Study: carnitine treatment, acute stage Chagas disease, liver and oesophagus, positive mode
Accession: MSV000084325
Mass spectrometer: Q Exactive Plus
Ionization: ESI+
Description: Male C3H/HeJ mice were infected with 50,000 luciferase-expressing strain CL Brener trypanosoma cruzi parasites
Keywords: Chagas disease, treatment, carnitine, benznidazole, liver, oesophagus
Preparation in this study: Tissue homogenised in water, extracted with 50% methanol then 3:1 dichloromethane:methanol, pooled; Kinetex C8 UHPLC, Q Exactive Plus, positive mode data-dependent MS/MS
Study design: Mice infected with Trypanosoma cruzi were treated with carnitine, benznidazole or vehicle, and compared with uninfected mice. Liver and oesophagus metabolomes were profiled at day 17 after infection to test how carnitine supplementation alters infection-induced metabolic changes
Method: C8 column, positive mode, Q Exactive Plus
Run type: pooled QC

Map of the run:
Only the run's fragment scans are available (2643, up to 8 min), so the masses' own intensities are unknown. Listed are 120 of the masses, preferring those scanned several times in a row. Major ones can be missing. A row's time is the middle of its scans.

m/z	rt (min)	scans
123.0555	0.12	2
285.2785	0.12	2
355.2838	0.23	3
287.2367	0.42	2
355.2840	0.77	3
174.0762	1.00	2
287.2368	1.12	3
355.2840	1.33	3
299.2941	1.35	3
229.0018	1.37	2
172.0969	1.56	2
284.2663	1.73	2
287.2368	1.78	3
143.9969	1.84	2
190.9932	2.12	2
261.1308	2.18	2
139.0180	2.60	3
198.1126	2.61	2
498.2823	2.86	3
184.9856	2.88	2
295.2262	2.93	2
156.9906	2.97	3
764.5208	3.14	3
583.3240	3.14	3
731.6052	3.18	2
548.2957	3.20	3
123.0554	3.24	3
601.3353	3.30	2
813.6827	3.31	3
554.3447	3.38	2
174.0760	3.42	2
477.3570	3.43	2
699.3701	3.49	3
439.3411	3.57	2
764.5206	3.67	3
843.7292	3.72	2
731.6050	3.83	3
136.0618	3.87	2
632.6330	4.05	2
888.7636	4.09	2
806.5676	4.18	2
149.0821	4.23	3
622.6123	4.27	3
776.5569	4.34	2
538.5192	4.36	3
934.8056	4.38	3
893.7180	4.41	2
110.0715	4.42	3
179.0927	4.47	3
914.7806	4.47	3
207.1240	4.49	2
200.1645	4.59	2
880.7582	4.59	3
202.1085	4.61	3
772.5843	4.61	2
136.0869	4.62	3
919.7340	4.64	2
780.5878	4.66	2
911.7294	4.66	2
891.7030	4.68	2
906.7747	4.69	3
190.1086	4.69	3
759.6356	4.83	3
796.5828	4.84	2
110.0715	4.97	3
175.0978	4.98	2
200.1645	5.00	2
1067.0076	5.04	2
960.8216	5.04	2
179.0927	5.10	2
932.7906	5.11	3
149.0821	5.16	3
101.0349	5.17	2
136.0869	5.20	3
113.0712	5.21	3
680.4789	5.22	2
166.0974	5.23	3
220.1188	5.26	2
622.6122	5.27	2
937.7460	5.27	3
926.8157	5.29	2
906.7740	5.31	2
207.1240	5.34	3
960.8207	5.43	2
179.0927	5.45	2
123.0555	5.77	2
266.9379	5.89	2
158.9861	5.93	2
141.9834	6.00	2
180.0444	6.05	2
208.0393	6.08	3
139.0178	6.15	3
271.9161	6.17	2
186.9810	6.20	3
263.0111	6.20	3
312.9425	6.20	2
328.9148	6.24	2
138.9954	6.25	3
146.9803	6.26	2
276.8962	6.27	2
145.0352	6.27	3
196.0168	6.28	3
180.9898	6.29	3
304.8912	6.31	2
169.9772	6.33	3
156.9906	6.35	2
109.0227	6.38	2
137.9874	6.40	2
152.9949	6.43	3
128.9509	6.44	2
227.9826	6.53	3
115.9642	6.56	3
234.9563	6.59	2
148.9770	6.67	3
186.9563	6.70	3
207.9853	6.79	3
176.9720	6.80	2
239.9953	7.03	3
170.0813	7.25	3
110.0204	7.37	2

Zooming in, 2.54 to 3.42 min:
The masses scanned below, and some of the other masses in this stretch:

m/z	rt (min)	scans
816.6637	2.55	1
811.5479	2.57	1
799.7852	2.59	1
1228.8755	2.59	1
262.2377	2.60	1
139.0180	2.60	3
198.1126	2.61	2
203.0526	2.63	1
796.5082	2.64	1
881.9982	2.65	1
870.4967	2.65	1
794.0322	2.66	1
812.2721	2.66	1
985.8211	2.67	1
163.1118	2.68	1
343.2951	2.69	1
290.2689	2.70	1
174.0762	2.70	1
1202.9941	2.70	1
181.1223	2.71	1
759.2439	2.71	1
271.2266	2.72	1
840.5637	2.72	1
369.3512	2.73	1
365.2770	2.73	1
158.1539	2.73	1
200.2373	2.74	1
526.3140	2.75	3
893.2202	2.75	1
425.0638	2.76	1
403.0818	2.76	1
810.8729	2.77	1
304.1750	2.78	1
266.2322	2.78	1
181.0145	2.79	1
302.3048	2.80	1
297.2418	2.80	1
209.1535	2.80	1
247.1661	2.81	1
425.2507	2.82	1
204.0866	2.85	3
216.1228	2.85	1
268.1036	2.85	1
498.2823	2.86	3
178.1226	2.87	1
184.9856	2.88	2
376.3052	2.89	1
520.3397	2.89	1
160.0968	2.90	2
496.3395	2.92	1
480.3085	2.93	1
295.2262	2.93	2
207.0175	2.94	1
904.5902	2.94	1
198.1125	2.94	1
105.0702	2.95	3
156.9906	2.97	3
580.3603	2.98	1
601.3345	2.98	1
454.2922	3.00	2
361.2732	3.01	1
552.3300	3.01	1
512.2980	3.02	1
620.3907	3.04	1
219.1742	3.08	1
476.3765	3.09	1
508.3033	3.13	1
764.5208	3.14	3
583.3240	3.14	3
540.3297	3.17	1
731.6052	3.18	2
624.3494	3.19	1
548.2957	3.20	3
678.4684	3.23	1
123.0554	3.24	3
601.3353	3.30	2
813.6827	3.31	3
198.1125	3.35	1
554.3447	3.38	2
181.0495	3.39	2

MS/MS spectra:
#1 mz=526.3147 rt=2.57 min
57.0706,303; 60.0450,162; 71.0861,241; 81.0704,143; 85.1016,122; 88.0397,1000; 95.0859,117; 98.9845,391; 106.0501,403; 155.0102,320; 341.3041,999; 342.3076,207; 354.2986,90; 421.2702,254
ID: [M+H]+ of LPS 18:0, C24H48NO9P. (p = 0.94).
Fragment ions:
- 155.0102: C3H8O5P+
- 106.0501: C3H8NO3+
- 98.9845: H4O4P+
- 95.0859: C7H11+
- 88.0397: C3H6NO2+
- 85.1016: C6H13+
- 81.0704: C6H9+
- 71.0861: C5H11+
- 60.0450: C2H6NO+
- 57.0706: C4H9+

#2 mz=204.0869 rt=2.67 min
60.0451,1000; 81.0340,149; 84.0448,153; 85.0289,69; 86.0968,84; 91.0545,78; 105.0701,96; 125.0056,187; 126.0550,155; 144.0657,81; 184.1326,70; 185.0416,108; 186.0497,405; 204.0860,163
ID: Ion formula C8H14NO5+; adduct and structure open. (p = 0.99).
Fragment ions:
- 204.0860: precursor
- 144.0657: C6H10NO3+
- 126.0550: C6H8NO2+
- 91.0545: C7H7+
- 86.0968: C5H12N+
- 85.0289: C4H5O2+
- 84.0448: C4H6NO+
- 81.0340: C5H5O+
- 60.0451: C2H6NO+
Chance of each structure for C8H15NO6 [M+H-H2O]+:
- N-Acetyl-glucopyranosylamine, CC(=O)NC1OC(CO)C(O)C(O)C1O 7%
- N-acetylglucosamine, CC(=O)NC1C(O)OC(CO)C(O)C1O 3%
- something else 90%

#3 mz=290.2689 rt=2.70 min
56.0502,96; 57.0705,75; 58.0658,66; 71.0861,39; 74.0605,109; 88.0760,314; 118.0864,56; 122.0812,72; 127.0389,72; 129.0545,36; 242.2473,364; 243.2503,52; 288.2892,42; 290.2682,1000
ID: C16H36NO3+; most likely C16H35NO3 as [M+H]+. No structure assigned. (p = 0.87). Class: Organonitrogen compounds.
Fragment ions:
- 290.2682: precursor
- 122.0812: C4H12NO3+
- 118.0864: C5H12NO2+
- 88.0760: C4H10NO+
- 74.0605: C3H8NO+
- 71.0861: C5H11+
- 58.0658: C3H8N+
- 57.0705: C4H9+
- 56.0502: C3H6N+
Chance of each structure for C16H35NO3 [M+H]+:
- N,N-bis(2-hydroxyethyl)dodecan-1-amine oxide, CCCCCCCCCCCC[N+]([O-])(CCO)CCO 49%
- something else 51%

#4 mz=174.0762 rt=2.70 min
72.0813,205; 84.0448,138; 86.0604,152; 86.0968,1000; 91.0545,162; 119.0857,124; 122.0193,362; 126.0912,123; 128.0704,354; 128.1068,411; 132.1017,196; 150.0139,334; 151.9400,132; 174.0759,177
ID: C7H12NO4+; most likely C7H11NO4 as [M+H]+. No structure assigned.

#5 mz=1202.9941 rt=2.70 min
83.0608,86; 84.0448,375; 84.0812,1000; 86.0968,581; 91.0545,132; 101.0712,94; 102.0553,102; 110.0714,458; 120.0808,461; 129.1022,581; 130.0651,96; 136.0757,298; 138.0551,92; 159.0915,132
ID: Low-mass fragments fit 159.0915 C10H11N2+, 138.0551 C7H8NO2+, 136.0757 C8H10NO+, 130.0651 C9H8N+, 129.1022 C6H13N2O+, 120.0808 C8H10N+, 110.0714 C5H8N3+, 102.0553 C4H8NO2+, 101.0712 C4H9N2O+, 91.0545 C7H7+, 86.0968 C5H12N+, 84.0812 C5H10N+, 84.0448 C4H6NO+, 83.0608 C4H7N2+. No formula scored well. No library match.

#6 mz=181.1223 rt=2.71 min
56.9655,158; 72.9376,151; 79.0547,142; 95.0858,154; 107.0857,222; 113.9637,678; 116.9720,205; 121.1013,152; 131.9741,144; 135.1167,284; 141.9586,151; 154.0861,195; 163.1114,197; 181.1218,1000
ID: C11H17O2+; most likely C11H16O2 as [M+H]+. No structure assigned.

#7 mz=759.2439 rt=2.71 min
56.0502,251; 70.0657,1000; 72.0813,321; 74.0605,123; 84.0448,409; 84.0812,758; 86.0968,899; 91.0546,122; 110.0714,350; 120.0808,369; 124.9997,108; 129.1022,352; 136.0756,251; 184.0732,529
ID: Low-mass fragments fit 136.0756 C8H10NO+, 129.1022 C6H13N2O+, 120.0808 C8H10N+, 110.0714 C5H8N3+, 91.0546 C7H7+, 86.0968 C5H12N+, 84.0812 C5H10N+, 84.0448 C4H6NO+, 74.0605 C3H8NO+, 72.0813 C4H10N+, 70.0657 C4H8N+, 56.0502 C3H6N+. No formula scored well. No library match.

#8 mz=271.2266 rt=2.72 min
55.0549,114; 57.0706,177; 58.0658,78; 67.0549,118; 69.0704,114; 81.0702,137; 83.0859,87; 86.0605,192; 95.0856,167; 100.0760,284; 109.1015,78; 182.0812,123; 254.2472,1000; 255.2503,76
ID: Ion formula C16H31O3+; adduct and structure open.

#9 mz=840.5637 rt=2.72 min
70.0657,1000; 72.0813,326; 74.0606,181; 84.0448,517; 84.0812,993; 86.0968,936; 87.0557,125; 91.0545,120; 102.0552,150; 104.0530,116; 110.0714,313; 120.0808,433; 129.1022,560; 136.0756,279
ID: Low-mass fragments fit 136.0756 C8H10NO+, 129.1022 C6H13N2O+, 120.0808 C8H10N+, 110.0714 C5H8N3+, 102.0552 C4H8NO2+, 91.0545 C7H7+, 87.0557 C3H7N2O+, 86.0968 C5H12N+, 84.0812 C5H10N+, 84.0448 C4H6NO+, 74.0606 C3H8NO+, 72.0813 C4H10N+, 70.0657 C4H8N+. No formula scored well. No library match.

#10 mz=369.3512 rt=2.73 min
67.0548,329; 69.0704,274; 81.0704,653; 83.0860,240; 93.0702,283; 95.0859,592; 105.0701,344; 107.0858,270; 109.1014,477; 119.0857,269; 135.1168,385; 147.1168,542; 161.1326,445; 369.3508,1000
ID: Ion formula C27H45+; adduct and structure open. (p = 1.00). Class: Steroids and steroid derivatives.
Fragment ions:
- 369.3508: precursor
- 161.1326: C12H17+
- 147.1168: C11H15+
- 135.1168: C10H15+
- 119.0857: C9H11+
- 109.1014: C8H13+
- 107.0858: C8H11+
- 105.0701: C8H9+
- 95.0859: C7H11+
- 93.0702: C7H9+
- 83.0860: C6H11+
- 81.0704: C6H9+
- 69.0704: C5H9+
- 67.0548: C5H7+

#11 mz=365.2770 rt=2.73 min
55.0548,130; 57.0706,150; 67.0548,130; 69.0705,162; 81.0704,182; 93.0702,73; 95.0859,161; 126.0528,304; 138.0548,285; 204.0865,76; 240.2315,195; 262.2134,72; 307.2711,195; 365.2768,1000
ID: Likely Lauramidopropyl betaine, CCCCCCCCCCCC(=O)NCCC[N+](C)(C)CC(=O)[O-] or a close isomer (C19H38N2O3, [M+Na]+). (p = 0.89).
Fragment ions:
- 365.2768: precursor
- 138.0548: C7H8NO2+
- 126.0528: C4H9NNaO2+
- 95.0859: C7H11+
- 93.0702: C7H9+
- 81.0704: C6H9+
- 69.0705: C5H9+
- 67.0548: C5H7+
- 57.0706: C4H9+
- 55.0548: C4H7+

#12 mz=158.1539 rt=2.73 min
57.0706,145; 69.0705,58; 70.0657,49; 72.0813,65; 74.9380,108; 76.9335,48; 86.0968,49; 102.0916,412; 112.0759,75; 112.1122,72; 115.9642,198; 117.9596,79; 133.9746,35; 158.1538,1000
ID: C9H20NO+; most likely C9H19NO as [M+H]+. No structure assigned. (p = 0.86).
Fragment ions:
- 158.1538: precursor
- 112.1122: C7H14N+
- 102.0916: C5H12NO+
- 86.0968: C5H12N+
- 72.0813: C4H10N+
- 70.0657: C4H8N+
- 69.0705: C5H9+
- 57.0706: C4H9+

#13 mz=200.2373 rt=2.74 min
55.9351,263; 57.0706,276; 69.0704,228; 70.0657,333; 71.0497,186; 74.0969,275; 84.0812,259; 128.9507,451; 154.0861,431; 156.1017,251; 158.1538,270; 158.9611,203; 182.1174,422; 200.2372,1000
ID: Ion formula probably C13H30N+.

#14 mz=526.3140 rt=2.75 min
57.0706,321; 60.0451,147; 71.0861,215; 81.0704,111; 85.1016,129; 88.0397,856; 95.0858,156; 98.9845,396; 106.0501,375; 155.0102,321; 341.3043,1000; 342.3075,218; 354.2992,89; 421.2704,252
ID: Ion formula C24H49NO9P+; adduct and structure open. (p = 1.00). Class: Glycerophospholipids.
Fragment ions:
- 155.0102: C3H8O5P+
- 106.0501: C3H8NO3+
- 98.9845: H4O4P+
- 95.0858: C7H11+
- 88.0397: C3H6NO2+
- 85.1016: C6H13+
- 81.0704: C6H9+
- 71.0861: C5H11+
- 60.0451: C2H6NO+
- 57.0706: C4H9+

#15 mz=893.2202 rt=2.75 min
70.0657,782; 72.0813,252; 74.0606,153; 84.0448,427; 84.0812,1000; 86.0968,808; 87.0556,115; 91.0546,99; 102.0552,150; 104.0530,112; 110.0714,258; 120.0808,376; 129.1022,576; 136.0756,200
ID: Low-mass fragments fit 136.0756 C8H10NO+, 129.1022 C6H13N2O+, 120.0808 C8H10N+, 110.0714 C5H8N3+, 102.0552 C4H8NO2+, 91.0546 C7H7+, 87.0556 C3H7N2O+, 86.0968 C5H12N+, 84.0812 C5H10N+, 84.0448 C4H6NO+, 74.0606 C3H8NO+, 72.0813 C4H10N+, 70.0657 C4H8N+. No formula scored well. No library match.

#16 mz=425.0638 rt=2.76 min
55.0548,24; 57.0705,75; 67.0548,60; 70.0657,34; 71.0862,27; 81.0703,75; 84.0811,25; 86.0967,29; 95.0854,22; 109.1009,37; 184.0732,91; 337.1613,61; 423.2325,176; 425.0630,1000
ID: Low-mass fragments fit 109.1009 C8H13+, 95.0854 C7H11+, 86.0967 C5H12N+, 84.0811 C5H10N+, 81.0703 C6H9+, 71.0862 C5H11+, 70.0657 C4H8N+, 67.0548 C5H7+, 57.0705 C4H9+, 55.0548 C4H7+. No formula scored well. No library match.

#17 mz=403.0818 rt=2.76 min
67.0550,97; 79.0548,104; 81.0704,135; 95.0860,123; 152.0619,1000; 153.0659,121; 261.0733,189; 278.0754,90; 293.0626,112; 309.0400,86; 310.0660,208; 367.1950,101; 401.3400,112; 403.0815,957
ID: Ion formula C24H19O2S2+; adduct and structure open. (p = 0.96). Class: Benzene and substituted derivatives. A better scan would help confirm this.
Fragment ions:
- 403.0815: precursor
- 309.0400: C18H13OS2+
- 261.0733: C18H13S+
- 152.0619: C12H8+•
- 81.0704: C6H9+
- 79.0548: C6H7+
- 67.0550: C5H7+
Chance of each structure:
- 1-(benzenesulfinyl)-4-[4-(benzenesulfinyl)phenyl]benzene, O=S(c1ccccc1)c1ccc(-c2ccc(S(=O)c3ccccc3)cc2)cc1 as [M+H]+ 39%
- O=S(c1ccccc1)c1ccc([S+](=O)(c2ccccc2)c2ccccc2)cc1 as [M]+ (in silico) 3%
- something else 58%

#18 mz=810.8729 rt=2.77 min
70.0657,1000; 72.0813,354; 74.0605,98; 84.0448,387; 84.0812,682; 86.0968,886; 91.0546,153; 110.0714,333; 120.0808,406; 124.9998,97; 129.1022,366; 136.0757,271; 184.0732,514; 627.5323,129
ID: Low-mass fragments fit 136.0757 C8H10NO+, 129.1022 C6H13N2O+, 120.0808 C8H10N+, 110.0714 C5H8N3+, 91.0546 C7H7+, 86.0968 C5H12N+, 84.0812 C5H10N+, 84.0448 C4H6NO+, 74.0605 C3H8NO+, 72.0813 C4H10N+, 70.0657 C4H8N+. No formula scored well. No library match.

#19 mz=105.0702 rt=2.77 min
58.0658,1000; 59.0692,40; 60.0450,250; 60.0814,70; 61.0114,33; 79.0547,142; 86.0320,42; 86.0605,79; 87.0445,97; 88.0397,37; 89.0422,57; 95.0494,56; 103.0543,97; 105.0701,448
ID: Ion formula probably C8H9+. A better scan would help confirm this. Much of the strong signal is not assigned to this ion.

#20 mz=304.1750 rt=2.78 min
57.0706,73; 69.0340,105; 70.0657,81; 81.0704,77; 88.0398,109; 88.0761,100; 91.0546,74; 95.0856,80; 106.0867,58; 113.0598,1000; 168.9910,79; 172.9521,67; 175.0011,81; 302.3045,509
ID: Tentatively C=C(C)C(=O)OCCOCCOCCOC(=O)C(=C)C (C14H22O6, [M+NH4]+). (p = 0.68).
Fragment ions:
- 113.0598: C6H9O2+
- 95.0856: C7H11+
- 91.0546: C7H7+
- 81.0704: C6H9+
- 69.0340: C4H5O+
- 57.0706: C4H9+
Chance of each structure for C14H22O6 [M+NH4]+:
- C=C(C)C(=O)OCCOCCOCCOC(=O)C(=C)C 68%
- something else 32%

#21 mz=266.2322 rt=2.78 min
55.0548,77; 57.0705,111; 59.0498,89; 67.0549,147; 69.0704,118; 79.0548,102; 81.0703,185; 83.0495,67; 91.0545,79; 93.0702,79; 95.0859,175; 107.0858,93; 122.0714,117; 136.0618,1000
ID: Ion formula probably C13H32NO4+. This ion alone may not settle the call.

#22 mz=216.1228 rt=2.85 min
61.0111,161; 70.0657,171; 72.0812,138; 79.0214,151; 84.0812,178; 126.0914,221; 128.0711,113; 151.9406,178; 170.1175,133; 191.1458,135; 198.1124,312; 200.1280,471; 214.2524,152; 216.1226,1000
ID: Ion formula C10H18NO4+; adduct and structure open. (p = 0.99).
Fragment ions:
- 216.1226: precursor
- 198.1124: C10H16NO3+
- 170.1175: C9H16NO2+
- 128.0711: C6H10NO2+
- 126.0914: C7H12NO+
- 84.0812: C5H10N+
- 72.0812: C4H10N+
- 70.0657: C4H8N+

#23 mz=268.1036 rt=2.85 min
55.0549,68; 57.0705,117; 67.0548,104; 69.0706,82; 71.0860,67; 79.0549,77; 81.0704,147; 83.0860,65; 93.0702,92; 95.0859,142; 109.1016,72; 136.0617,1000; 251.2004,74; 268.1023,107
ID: Likely Adenosine, Nc1ncnc2c1ncn2C1OC(CO)C(O)C1O or a close isomer (C10H13N5O4, [M+H]+). (p = 0.75). Class: Purine nucleosides.
Fragment ions:
- 268.1023: precursor
- 136.0617: C5H6N5+
- 95.0859: C7H11+
- 93.0702: C7H9+
- 83.0860: C6H11+
- 81.0704: C6H9+
- 79.0549: C6H7+
- 71.0860: C5H11+
- 69.0706: C5H9+
- 67.0548: C5H7+
- 57.0705: C4H9+
- 55.0549: C4H7+
Chance of each structure for C10H13N5O4 [M+H]+:
- Adenosine, Nc1ncnc2c1ncn2C1OC(CO)C(O)C1O 37%
- something else 63%

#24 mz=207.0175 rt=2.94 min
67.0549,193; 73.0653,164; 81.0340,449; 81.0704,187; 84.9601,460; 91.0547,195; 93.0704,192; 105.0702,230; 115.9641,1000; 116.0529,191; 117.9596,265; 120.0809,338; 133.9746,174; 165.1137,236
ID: No formula scored well. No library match.

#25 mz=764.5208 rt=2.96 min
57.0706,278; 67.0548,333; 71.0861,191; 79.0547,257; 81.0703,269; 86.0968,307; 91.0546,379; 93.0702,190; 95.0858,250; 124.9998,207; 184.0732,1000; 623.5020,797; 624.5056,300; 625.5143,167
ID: Ion formula probably C43H75NO8P+. (p = 0.76). Class: Glycerophospholipids.
Fragment ions:
- 184.0732: C5H15NO4P+
- 124.9998: C2H6O4P+
- 95.0858: C7H11+
- 93.0702: C7H9+
- 91.0546: C7H7+
- 86.0968: C5H12N+
- 81.0703: C6H9+
- 79.0547: C6H7+
- 71.0861: C5H11+
- 67.0548: C5H7+
- 57.0706: C4H9+

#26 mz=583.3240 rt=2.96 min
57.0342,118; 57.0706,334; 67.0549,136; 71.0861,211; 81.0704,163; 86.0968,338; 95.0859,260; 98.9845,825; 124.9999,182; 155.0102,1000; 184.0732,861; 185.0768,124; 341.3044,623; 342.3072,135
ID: Low-mass fragments fit 95.0859 C7H11+, 86.0968 C5H12N+, 81.0704 C6H9+, 71.0861 C5H11+, 67.0549 C5H7+, 57.0706 C4H9+, 57.0342 C3H5O+. No formula scored well. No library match.

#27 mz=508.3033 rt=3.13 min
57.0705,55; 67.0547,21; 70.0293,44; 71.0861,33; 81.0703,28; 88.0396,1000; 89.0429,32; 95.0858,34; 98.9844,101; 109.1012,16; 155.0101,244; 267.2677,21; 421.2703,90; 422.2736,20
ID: Ion formula probably C24H47NO8P+. (p = 0.81). Class: Glycerophospholipids.
Fragment ions:
- 155.0101: C3H8O5P+
- 98.9844: H4O4P+
- 88.0396: C3H6NO2+
- 70.0293: C3H4NO+
- 57.0705: C4H9+

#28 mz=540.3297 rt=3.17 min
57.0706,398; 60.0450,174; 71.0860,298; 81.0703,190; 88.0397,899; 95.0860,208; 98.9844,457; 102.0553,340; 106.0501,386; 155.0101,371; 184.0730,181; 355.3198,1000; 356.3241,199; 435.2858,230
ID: Ion formula C25H51NO9P+; adduct and structure open. (p = 0.96). Class: Glycerophospholipids.
Fragment ions:
- 184.0730: C5H15NO4P+
- 155.0101: C3H8O5P+
- 106.0501: C3H8NO3+
- 102.0553: C4H8NO2+
- 98.9844: H4O4P+
- 95.0860: C7H11+
- 88.0397: C3H6NO2+
- 81.0703: C6H9+
- 71.0860: C5H11+
- 60.0450: C2H6NO+
- 57.0706: C4H9+

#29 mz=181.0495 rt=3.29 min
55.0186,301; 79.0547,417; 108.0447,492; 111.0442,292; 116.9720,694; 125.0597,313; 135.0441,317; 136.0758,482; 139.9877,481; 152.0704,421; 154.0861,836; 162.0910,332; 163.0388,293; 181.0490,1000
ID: Mass differences fit H2O to 163.0388, CH2O2 to 135.0441. Low-mass fragments fit 125.0597 C7H9O2+, 111.0442 C6H7O2+, 108.0447 C6H6NO+, 79.0547 C6H7+. No formula scored well. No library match.

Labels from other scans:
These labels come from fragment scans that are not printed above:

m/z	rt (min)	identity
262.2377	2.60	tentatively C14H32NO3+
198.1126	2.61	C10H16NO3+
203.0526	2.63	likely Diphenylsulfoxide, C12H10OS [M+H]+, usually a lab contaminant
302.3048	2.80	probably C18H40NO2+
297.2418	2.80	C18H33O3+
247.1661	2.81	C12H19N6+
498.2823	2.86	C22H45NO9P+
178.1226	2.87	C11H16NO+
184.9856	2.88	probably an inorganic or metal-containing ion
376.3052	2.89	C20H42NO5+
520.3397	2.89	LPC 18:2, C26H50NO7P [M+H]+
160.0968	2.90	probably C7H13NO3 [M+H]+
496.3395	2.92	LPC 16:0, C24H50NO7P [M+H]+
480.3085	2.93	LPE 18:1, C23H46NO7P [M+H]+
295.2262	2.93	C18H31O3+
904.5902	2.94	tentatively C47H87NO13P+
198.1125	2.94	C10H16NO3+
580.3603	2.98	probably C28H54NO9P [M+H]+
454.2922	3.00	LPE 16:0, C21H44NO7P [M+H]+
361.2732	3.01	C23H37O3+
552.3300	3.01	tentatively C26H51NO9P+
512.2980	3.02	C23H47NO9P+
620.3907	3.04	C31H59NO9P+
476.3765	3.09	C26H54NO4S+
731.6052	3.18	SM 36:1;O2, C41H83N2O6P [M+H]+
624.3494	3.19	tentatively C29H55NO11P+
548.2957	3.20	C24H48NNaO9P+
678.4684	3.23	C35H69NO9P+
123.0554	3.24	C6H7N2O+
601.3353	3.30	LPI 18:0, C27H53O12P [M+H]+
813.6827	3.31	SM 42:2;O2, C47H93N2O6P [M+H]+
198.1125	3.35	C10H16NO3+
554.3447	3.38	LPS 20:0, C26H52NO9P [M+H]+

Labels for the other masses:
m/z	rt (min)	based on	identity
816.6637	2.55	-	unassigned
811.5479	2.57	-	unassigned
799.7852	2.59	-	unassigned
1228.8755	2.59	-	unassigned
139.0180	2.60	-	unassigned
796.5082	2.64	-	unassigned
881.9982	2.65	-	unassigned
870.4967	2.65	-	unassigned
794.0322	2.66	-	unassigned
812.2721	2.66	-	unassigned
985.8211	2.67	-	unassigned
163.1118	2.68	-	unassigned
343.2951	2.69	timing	probably [M+H]+ of the molecule that gives 365.2770 (likely Lauramidopropyl betaine or an isomer), usually a lab contaminant
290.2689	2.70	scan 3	probably C16H35NO3 [M+H]+
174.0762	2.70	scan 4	probably C7H11NO4 [M+H]+
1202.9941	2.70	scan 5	unassigned
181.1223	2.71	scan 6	probably C11H16O2 [M+H]+
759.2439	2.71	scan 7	unassigned
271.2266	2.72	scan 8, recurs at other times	probably C16H31O3+ (perhaps background, or a peak's tail)
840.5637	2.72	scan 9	unassigned
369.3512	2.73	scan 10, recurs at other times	C27H45+ (perhaps background, or a peak's tail)
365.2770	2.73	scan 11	likely Lauramidopropyl betaine or an isomer, C19H38N2O3 [M+Na]+, usually a lab contaminant
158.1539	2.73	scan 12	probably C9H19NO [M+H]+
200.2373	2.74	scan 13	tentatively C13H30N+
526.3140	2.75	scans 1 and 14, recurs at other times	LPS 18:0, C24H48NO9P [M+H]+ (perhaps background, or a peak's tail)
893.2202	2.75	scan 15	unassigned
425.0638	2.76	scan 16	unassigned
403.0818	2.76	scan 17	probably C24H19O2S2+
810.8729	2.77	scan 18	unassigned
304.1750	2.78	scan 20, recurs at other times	tentatively C=C(C)C(=O)OCCOCCOCCOC(=O)C(=C)C, C14H22O6 [M+NH4]+, usually a lab contaminant (perhaps background, or a peak's tail)
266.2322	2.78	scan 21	tentatively C13H32NO4+
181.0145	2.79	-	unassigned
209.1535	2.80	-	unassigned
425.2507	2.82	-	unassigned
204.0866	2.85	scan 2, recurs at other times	C8H14NO5+ (perhaps background, or a peak's tail)
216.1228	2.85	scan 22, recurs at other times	C10H18NO4+ (perhaps background, or a peak's tail)
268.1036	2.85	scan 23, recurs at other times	likely Adenosine or an isomer, C10H13N5O4 [M+H]+ (perhaps background, or a peak's tail)
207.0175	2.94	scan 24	unassigned
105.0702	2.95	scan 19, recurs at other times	tentatively C8H9+ (the spectrum may be mixed) (perhaps background, or a peak's tail)
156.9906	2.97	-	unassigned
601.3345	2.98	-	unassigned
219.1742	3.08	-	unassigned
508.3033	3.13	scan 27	tentatively C24H47NO8P+
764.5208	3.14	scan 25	tentatively C43H75NO8P+
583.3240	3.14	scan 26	unassigned
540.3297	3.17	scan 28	C25H51NO9P+
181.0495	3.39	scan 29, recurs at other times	unassigned (perhaps background, or a peak's tail)

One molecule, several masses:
- At 2.73 min, 2 masses probably come from one molecule, likely Lauramidopropyl betaine or an isomer (C19H38N2O3), usually a lab contaminant: 365.2770 [M+Na]+ and 343.2951 [M+H]+.